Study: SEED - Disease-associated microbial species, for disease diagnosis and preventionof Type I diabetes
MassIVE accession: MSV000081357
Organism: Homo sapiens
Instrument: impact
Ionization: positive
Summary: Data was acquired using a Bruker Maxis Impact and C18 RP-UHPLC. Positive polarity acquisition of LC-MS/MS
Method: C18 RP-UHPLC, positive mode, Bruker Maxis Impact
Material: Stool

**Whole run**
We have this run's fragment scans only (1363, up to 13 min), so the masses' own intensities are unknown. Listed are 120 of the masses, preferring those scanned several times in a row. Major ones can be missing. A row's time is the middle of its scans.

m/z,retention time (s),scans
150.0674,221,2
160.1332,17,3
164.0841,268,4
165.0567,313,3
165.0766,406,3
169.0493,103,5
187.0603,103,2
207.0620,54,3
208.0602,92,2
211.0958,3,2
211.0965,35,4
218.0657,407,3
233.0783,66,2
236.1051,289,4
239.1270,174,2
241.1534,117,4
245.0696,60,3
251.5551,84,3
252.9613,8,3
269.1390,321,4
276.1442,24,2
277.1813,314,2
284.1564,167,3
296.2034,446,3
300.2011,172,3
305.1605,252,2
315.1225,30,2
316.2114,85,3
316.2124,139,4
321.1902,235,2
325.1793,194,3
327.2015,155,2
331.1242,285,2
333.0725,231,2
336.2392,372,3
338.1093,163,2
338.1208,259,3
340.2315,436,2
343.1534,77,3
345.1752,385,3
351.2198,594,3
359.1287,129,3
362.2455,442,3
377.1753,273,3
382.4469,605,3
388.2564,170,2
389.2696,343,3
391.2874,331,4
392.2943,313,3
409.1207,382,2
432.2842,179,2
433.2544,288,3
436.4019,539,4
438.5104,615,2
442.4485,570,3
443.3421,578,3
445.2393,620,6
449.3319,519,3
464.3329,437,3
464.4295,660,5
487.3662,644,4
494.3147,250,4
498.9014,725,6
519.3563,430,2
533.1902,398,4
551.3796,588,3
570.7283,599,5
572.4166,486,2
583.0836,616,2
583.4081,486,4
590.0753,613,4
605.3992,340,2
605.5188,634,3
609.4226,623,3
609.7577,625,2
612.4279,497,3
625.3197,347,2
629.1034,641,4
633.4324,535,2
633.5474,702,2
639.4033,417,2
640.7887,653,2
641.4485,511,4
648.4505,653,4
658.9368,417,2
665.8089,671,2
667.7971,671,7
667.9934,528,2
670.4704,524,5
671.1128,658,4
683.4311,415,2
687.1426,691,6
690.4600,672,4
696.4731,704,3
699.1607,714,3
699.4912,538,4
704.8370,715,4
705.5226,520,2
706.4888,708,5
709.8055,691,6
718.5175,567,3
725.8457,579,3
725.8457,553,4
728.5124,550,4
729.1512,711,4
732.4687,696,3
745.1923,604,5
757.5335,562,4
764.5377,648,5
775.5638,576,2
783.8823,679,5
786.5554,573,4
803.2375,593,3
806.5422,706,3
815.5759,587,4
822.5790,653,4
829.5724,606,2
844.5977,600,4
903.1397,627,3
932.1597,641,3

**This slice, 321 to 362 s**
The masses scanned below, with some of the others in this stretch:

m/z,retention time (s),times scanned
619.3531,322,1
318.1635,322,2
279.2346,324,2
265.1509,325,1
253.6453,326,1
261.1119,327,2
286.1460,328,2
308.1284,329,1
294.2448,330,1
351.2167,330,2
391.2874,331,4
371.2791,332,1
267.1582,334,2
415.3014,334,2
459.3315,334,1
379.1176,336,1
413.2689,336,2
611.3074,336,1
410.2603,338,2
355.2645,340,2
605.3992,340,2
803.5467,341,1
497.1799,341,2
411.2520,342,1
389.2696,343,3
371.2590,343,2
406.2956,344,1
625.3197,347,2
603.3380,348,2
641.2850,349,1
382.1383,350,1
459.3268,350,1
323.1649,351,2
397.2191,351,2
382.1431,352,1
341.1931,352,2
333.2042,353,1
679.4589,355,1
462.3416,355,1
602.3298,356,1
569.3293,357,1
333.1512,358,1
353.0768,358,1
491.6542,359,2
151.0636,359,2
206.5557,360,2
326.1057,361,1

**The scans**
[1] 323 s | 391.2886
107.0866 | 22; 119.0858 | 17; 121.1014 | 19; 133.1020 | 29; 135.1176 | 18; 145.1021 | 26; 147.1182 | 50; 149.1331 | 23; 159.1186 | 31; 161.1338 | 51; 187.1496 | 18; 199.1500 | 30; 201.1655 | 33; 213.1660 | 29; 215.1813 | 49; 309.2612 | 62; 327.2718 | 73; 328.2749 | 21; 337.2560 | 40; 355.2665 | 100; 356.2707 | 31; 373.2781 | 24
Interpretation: Likely formula C24H38O4 ([M+H]+, ion C24H39O4+).
Fragment ions:
- 107.0866 = C8H11+
- 119.0858 = C9H11+
- 121.1014 = C9H13+
- 133.1020 = C10H13+
- 135.1176 = C10H15+
- 145.1021 = C11H13+
- 147.1182 = C11H15+
- 149.1331 = C11H17+
- 161.1338 = C12H17+
- 187.1496 = C14H19+
- 199.1500 = C15H19+
- 201.1655 = C15H21+
- 213.1660 = C16H21+
- 215.1813 = C16H23+
- 337.2560 = C24H33O+
- 355.2665 = C24H35O2+

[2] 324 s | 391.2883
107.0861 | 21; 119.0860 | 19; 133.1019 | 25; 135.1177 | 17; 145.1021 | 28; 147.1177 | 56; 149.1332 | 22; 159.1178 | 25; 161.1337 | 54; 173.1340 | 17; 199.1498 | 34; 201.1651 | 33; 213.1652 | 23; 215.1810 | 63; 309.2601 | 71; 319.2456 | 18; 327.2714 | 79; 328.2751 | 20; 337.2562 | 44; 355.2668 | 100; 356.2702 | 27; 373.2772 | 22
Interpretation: Likely formula C24H38O4 ([M+H]+, ion C24H39O4+).
Fragment ions:
- 107.0861 = C8H11+
- 119.0860 = C9H11+
- 133.1019 = C10H13+
- 135.1177 = C10H15+
- 145.1021 = C11H13+
- 147.1177 = C11H15+
- 149.1332 = C11H17+
- 159.1178 = C12H15+
- 161.1337 = C12H17+
- 173.1340 = C13H17+
- 199.1498 = C15H19+
- 201.1651 = C15H21+
- 213.1652 = C16H21+
- 215.1810 = C16H23+
- 309.2601 = C23H33+
- 327.2714 = C23H35O+
- 355.2668 = C24H35O2+
- 373.2772 = C24H37O3+

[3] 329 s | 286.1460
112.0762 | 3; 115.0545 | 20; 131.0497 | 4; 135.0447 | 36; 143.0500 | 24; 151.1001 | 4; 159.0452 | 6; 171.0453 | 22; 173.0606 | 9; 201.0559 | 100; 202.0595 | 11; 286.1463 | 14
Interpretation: Piperine, C17H19NO3, [M+H]+, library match (level 2). SMILES O=C(C=CC=Cc1ccc2c(c1)OCO2)N1CCCCC1.
Fragment ions:
- 112.0762 = C6H10NO+ (piece *C(=O)N1CCCCC1)
- 115.0545 = C9H7+
- 131.0497 = C9H7O+
- 135.0447 = C8H7O2+
- 143.0500 = C10H7O+
- 159.0452 = C10H7O2+
- 171.0453 = C11H7O2+
- 173.0606 = C11H9O2+ (piece *C=CC=Cc1ccc2c(c1)OCO2)
- 201.0559 = C12H9O3+ (piece *C(=O)C=CC=Cc1ccc2c(c1)OCO2)
- 286.1463 = C17H20NO3+ (precursor)

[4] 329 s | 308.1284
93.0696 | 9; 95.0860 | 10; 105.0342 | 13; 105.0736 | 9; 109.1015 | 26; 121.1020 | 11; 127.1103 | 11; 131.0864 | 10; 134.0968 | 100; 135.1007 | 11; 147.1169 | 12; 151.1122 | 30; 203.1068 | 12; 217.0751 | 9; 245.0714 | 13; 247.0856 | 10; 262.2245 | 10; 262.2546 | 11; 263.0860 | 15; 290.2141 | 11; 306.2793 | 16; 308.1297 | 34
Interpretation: Elutes with scan 3, and together they fit one molecule, C17H19NO3, as [M+H]+ there and [M+Na]+ here. From this scan alone: Ranked ion formulas (unconfirmed): C19H18NO3+ 0.66. The first would be C19H17NO3 as [M+H]+. Under C19H18NO3+: fragment formulas: 203.1068 C13H15O2+, 134.0968 C9H12N+, 131.0864 C10H11+, 121.1020 C9H13+, 105.0342 C7H5O+, 95.0860 C7H11+, 93.0696 C7H9+. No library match.

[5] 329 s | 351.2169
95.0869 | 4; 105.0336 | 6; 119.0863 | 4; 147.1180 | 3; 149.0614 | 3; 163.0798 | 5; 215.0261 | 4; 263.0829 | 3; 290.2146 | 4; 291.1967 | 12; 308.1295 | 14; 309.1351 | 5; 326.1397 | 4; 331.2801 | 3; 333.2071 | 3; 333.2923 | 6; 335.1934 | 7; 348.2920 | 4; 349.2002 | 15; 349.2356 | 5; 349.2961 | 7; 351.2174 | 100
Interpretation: Tentative composition C20H31O5+.

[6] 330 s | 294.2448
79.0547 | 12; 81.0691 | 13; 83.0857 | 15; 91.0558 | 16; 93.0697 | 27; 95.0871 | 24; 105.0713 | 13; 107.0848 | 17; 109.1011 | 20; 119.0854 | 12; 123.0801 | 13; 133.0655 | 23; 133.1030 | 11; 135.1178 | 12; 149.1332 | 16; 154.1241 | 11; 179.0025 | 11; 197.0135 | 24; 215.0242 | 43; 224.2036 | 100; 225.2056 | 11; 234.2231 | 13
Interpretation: Tentative composition C18H32NO2+. This scan alone may not settle the call.
Fragment ions:
- 79.0547 = C6H7+
- 81.0691 = C6H9+
- 83.0857 = C6H11+
- 91.0558 = C7H7+
- 93.0697 = C7H9+
- 95.0871 = C7H11+
- 105.0713 = C8H9+
- 107.0848 = C8H11+
- 109.1011 = C8H13+
- 119.0854 = C9H11+
- 123.0801 = C8H11O+
- 133.0655 = C9H9O+
- 135.1178 = C10H15+
- 149.1332 = C11H17+
- 154.1241 = C9H16NO+
- 234.2231 = C16H28N+

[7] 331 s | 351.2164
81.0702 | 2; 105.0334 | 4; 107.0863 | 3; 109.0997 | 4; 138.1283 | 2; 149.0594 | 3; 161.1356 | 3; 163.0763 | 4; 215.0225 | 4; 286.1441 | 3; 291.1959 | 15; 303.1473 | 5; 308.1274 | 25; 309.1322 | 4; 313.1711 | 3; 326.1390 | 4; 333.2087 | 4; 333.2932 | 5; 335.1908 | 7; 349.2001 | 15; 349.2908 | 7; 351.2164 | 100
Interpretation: Tentative composition C20H31O5+.

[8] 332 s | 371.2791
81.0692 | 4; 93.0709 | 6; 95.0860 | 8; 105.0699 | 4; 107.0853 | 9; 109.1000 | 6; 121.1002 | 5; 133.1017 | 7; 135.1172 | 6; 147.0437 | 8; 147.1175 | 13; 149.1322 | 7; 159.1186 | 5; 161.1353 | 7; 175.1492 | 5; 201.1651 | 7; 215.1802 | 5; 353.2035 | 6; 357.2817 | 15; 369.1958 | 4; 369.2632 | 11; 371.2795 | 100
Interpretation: Tentative composition C21H39O5+. This spectrum alone may not be enough to confirm it.
Fragment ions:
- 81.0692 = C6H9+
- 93.0709 = C7H9+
- 95.0860 = C7H11+
- 105.0699 = C8H9+
- 107.0853 = C8H11+
- 109.1000 = C8H13+
- 121.1002 = C9H13+
- 133.1017 = C10H13+
- 135.1172 = C10H15+
- 147.0437 = C9H7O2+
- 147.1175 = C11H15+
- 149.1322 = C11H17+
- 175.1492 = C13H19+
- 201.1651 = C15H21+
- 371.2795 = C21H39O5+ (precursor)

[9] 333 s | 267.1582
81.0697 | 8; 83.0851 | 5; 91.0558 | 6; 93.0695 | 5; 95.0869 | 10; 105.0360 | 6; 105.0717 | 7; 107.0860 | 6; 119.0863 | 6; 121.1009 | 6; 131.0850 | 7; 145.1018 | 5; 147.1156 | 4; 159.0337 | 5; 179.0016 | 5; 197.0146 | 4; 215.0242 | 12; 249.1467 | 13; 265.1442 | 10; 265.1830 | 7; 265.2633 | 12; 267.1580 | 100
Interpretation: Likely formula C15H22O4 ([M+H]+, ion C15H23O4+).

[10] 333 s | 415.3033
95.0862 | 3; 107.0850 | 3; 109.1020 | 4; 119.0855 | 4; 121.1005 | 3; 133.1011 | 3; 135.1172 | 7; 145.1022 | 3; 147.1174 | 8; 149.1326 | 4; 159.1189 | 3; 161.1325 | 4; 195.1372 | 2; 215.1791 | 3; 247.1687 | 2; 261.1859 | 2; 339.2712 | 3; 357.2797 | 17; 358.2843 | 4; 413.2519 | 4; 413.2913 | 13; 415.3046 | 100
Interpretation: Small ions: 135.1172 C10H15+, 109.1020 C8H13+, 95.0862 C7H11+. No formula scored well. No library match.

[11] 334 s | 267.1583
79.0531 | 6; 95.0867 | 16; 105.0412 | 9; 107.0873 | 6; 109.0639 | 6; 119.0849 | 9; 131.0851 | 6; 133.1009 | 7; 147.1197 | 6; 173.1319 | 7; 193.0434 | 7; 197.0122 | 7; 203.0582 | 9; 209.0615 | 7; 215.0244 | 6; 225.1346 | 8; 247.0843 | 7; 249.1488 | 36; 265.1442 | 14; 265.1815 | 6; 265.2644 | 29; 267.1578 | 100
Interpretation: Likely formula C15H22O4 ([M+H]+, ion C15H23O4+).

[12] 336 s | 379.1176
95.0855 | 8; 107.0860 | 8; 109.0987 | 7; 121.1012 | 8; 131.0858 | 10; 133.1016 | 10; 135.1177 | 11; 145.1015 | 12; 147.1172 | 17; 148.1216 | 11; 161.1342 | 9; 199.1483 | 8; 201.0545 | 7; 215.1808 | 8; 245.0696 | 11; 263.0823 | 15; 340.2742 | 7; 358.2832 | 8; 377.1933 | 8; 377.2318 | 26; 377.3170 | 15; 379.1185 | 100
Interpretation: Small ions: 135.1177 C10H15+, 131.0858 C10H11+, 107.0860 C8H11+. No formula scored well. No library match.

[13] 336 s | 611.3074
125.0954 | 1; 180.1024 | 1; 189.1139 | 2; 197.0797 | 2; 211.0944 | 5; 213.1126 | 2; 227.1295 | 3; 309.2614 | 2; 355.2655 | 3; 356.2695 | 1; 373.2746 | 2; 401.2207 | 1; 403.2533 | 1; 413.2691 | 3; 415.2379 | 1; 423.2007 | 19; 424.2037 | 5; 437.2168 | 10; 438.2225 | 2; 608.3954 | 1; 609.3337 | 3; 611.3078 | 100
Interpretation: Tentative composition C29H48NaO12+.
Fragment ions:
- 189.1139 = C9H17O4+
- 213.1126 = C11H17O4+
- 227.1295 = C12H19O4+
- 355.2655 = C24H35O2+
- 401.2207 = C20H33O8+
- 611.3078 = C29H48NaO12+ (precursor)

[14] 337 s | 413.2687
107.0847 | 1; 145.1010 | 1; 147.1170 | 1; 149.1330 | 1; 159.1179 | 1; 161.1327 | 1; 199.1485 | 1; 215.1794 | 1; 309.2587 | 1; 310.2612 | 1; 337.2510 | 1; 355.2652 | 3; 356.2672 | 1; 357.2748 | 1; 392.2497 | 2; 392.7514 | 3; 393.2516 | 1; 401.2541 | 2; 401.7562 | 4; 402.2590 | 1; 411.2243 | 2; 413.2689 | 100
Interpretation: Ion formula C24H38NaO4+; adduct and structure open. Class: Steroids and steroid derivatives. This scan alone may not settle the call.
Fragment ions:
- 145.1010 = C11H13+
- 147.1170 = C11H15+
- 149.1330 = C11H17+
- 159.1179 = C12H15+
- 161.1327 = C12H17+
- 199.1485 = C15H19+
- 215.1794 = C16H23+
- 309.2587 = C23H33+
- 355.2652 = C24H35O2+
- 413.2689 = C24H38NaO4+ (precursor)

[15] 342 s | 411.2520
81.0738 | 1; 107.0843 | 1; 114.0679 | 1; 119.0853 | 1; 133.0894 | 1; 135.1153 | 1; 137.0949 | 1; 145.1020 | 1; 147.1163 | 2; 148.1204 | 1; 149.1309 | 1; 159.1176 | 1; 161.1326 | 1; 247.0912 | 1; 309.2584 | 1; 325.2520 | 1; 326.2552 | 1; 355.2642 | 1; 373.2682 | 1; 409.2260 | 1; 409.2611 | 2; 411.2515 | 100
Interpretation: Ion formula C24H36NaO4+; adduct and structure open. Class: Steroids and steroid derivatives. This scan alone may not settle the call.
Fragment ions:
- 119.0853 = C9H11+
- 145.1020 = C11H13+
- 147.1163 = C11H15+
- 159.1176 = C12H15+
- 161.1326 = C12H17+
- 247.0912 = C12H16NaO4+
- 411.2515 = C24H36NaO4+ (precursor)

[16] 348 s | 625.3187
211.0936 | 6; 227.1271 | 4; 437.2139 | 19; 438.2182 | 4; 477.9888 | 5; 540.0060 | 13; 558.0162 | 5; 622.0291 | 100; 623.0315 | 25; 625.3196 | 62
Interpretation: Tentative composition C30H50NaO12+. This scan alone may not settle the call. Some main peaks are unassigned, so the spectrum may be mixed.

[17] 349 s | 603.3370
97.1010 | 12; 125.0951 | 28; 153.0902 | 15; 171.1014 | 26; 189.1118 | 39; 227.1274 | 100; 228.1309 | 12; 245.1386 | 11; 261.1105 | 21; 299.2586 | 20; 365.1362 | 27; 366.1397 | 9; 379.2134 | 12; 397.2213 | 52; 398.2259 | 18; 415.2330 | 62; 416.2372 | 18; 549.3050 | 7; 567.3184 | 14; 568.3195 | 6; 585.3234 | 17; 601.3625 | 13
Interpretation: Tentative composition C30H51O12+.
Fragment ions:
- 97.1010 = C7H13+
- 125.0951 = C8H13O+
- 153.0902 = C9H13O2+
- 171.1014 = C9H15O3+
- 189.1118 = C9H17O4+
- 227.1274 = C12H19O4+
- 245.1386 = C12H21O5+
- 261.1105 = C15H17O4+
- 299.2586 = C18H35O3+
- 379.2134 = C21H31O6+
- 397.2213 = C21H33O7+
- 415.2330 = C21H35O8+
- 549.3050 = C30H45O9+
- 567.3184 = C30H47O10+
- 585.3234 = C30H49O11+

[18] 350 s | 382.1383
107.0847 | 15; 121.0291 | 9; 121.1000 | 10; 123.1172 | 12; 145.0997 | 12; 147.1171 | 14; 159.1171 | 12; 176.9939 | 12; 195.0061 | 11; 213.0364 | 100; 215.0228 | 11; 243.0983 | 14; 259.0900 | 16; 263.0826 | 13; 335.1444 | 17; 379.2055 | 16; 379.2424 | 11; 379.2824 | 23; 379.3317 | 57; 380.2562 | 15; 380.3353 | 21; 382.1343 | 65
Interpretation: Small ions: 123.1172 C9H15+. No formula scored well. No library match.

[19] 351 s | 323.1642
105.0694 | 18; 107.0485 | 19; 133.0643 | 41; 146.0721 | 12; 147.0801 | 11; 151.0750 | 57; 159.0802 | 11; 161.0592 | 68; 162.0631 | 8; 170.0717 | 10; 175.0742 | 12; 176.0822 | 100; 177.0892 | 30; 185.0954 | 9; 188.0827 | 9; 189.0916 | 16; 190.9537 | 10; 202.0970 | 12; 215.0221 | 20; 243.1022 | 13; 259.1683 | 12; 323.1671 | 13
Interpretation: Ion formula C21H23O3+; adduct and structure open. This scan alone may not settle the call.
Fragment ions:
- 105.0694 = C8H9+
- 107.0485 = C7H7O+
- 133.0643 = C9H9O+
- 147.0801 = C10H11O+
- 151.0750 = C9H11O2+
- 159.0802 = C11H11O+
- 161.0592 = C10H9O2+
- 175.0742 = C11H11O2+
- 177.0892 = C11H13O2+
- 185.0954 = C13H13O+
- 189.0916 = C12H13O2+
- 243.1022 = C15H15O3+
- 323.1671 = C21H23O3+ (precursor)

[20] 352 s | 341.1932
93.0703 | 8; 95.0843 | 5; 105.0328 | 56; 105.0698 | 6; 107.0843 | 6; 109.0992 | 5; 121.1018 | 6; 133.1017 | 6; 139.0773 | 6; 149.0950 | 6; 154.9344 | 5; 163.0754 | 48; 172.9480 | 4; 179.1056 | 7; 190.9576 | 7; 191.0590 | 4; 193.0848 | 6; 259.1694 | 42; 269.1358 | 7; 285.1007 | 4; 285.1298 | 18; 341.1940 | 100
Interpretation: Mass differences fit C4H8 to 285.1298. Small ions: 121.1018 C9H13+, 93.0703 C7H9+. Ranked ion formulas (unconfirmed): C18H29O6+ 0.17. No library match.

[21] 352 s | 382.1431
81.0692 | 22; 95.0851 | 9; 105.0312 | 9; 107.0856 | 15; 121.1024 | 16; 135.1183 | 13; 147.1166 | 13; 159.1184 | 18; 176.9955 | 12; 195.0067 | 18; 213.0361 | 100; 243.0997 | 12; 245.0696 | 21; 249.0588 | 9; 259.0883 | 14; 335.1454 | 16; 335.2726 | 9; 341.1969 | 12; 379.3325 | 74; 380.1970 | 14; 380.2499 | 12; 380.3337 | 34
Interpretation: Small ions: 135.1183 C10H15+, 121.1024 C9H13+. No formula scored well. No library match.

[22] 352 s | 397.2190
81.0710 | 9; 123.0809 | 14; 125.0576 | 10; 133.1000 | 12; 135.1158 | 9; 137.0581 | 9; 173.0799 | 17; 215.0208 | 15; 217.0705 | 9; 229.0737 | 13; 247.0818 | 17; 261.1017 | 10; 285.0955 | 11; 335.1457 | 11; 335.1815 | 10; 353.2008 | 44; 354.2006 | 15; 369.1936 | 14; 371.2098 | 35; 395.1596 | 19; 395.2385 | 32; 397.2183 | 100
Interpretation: Small ions: 81.0710 C6H9+. No formula scored well. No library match.

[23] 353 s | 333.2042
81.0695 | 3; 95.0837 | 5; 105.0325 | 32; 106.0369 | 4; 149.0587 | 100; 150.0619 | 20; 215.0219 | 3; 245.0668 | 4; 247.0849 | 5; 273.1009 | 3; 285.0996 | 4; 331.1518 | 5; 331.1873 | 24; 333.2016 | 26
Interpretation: Tentative composition C20H29O4+. This scan alone may not settle the call.
Fragment ions:
- 95.0837 = C7H11+
- 105.0325 = C7H5O+
- 149.0587 = C9H9O2+
- 333.2016 = C20H29O4+ (precursor)

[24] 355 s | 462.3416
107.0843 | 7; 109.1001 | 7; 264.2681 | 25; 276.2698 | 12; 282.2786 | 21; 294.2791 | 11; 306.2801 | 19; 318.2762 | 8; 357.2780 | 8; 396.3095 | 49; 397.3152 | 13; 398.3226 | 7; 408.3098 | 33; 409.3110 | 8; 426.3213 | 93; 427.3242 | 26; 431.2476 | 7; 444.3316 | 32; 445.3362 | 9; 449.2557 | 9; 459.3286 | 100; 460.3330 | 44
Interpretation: Likely formula C24H47NO7 ([M+H]+, ion C24H48NO7+).
Fragment ions:
- 107.0843 = C8H11+
- 109.1001 = C8H13+
- 264.2681 = C18H34N+
- 282.2786 = C18H36NO+
- 294.2791 = C19H36NO+
- 396.3095 = C23H42NO4+
- 398.3226 = C23H44NO4+
- 408.3098 = C24H42NO4+
- 426.3213 = C24H44NO5+
- 444.3316 = C24H46NO6+
Chance of each structure for C24H47NO7 [M+H]+:
- CCCCCCCCCCCCCC=CC(O)C(CO)NC(C=O)C(O)C(O)C(O)CO (in silico) (7%)
- CCCCCCCC(CCCCCC=CC(O)C(N)CO)C1OC(CO)C(O)C(O)C1O (5%)
- CCCCCCCCCCCCCC=CC(O)(C(N)CO)C1OC(CO)C(O)C(O)C1O (4%)
- none of these (84%)

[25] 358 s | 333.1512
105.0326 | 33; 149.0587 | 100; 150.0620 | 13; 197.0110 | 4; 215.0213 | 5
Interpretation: Tentatively Diethylene glycol dibenzoate, O=C(OCCOCCOC(=O)c1ccccc1)c1ccccc1 (C18H18O5, [M+NH4]+). The selected precursor is its M+1 isotope peak.

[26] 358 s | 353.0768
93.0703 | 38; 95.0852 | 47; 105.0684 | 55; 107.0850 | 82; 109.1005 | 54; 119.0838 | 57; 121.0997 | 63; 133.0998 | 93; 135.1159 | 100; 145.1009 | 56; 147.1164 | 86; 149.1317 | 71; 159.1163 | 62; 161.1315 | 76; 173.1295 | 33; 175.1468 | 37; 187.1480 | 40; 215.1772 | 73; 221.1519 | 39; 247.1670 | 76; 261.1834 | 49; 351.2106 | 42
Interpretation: Tentative composition C18H18KO5+. This scan alone may not settle the call.

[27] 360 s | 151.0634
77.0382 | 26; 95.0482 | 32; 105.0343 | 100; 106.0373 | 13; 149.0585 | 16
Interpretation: Tentative composition C6H7N4O+. This scan alone may not settle the call. Some main peaks are unassigned, so the spectrum may be mixed.

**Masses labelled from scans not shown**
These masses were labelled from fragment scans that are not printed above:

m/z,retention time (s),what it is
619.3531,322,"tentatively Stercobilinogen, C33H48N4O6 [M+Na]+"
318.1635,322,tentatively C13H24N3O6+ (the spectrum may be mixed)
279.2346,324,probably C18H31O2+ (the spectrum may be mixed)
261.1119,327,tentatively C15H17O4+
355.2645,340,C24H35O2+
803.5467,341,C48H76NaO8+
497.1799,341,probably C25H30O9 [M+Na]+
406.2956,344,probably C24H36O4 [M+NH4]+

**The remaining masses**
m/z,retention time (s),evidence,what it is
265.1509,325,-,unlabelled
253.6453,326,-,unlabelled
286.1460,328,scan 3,"putatively Piperine, C17H19NO3 [M+H]+"
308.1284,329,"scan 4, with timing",probably [M+Na]+ of the molecule that gives 286.1460 (putatively Piperine)
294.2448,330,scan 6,tentatively C18H32NO2+
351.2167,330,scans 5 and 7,tentatively C20H31O5+
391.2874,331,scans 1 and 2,probably C24H38O4 [M+H]+
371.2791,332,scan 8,tentatively C21H39O5+
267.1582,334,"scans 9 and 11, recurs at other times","probably C15H22O4 [M+H]+ (perhaps background, or a peak's tail)"
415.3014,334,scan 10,unlabelled
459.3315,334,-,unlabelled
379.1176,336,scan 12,unlabelled
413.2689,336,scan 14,probably C24H38NaO4+
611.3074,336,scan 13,tentatively C29H48NaO12+
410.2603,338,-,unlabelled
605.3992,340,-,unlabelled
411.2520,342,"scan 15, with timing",probably [M+Na]+ of the molecule that gives 406.2956 (C24H36O4)
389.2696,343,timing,probably [M+H]+ of the molecule that gives 406.2956 (C24H36O4)
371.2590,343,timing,probably [M+H-H2O]+ of the molecule that gives 406.2956 (C24H36O4)
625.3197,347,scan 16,tentatively C30H50NaO12+ (the spectrum may be mixed)
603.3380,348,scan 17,tentatively C30H51O12+
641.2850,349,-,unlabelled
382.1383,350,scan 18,unlabelled
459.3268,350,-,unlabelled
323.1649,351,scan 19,probably C21H23O3+
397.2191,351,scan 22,unlabelled
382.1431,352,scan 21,unlabelled
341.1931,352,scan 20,unlabelled
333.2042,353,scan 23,tentatively C20H29O4+
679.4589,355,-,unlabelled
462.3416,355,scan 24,probably C24H47NO7 [M+H]+
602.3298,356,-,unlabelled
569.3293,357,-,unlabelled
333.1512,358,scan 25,perhaps an isotope peak of C18H22NO5+
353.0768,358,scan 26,tentatively C18H18KO5+
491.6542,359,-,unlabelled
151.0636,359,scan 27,tentatively C6H7N4O+ (the spectrum may be mixed)
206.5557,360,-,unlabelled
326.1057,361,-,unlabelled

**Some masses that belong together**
- At 328 s, 2 masses probably come from one molecule, putatively Piperine (C17H19NO3): 286.1460 [M+H]+ and 308.1284 [M+Na]+.
- At 344 s, 4 masses probably come from one molecule, C24H36O4: 406.2956 [M+NH4]+, 389.2696 [M+H]+, 411.2520 [M+Na]+ and 371.2590 [M+H-H2O]+.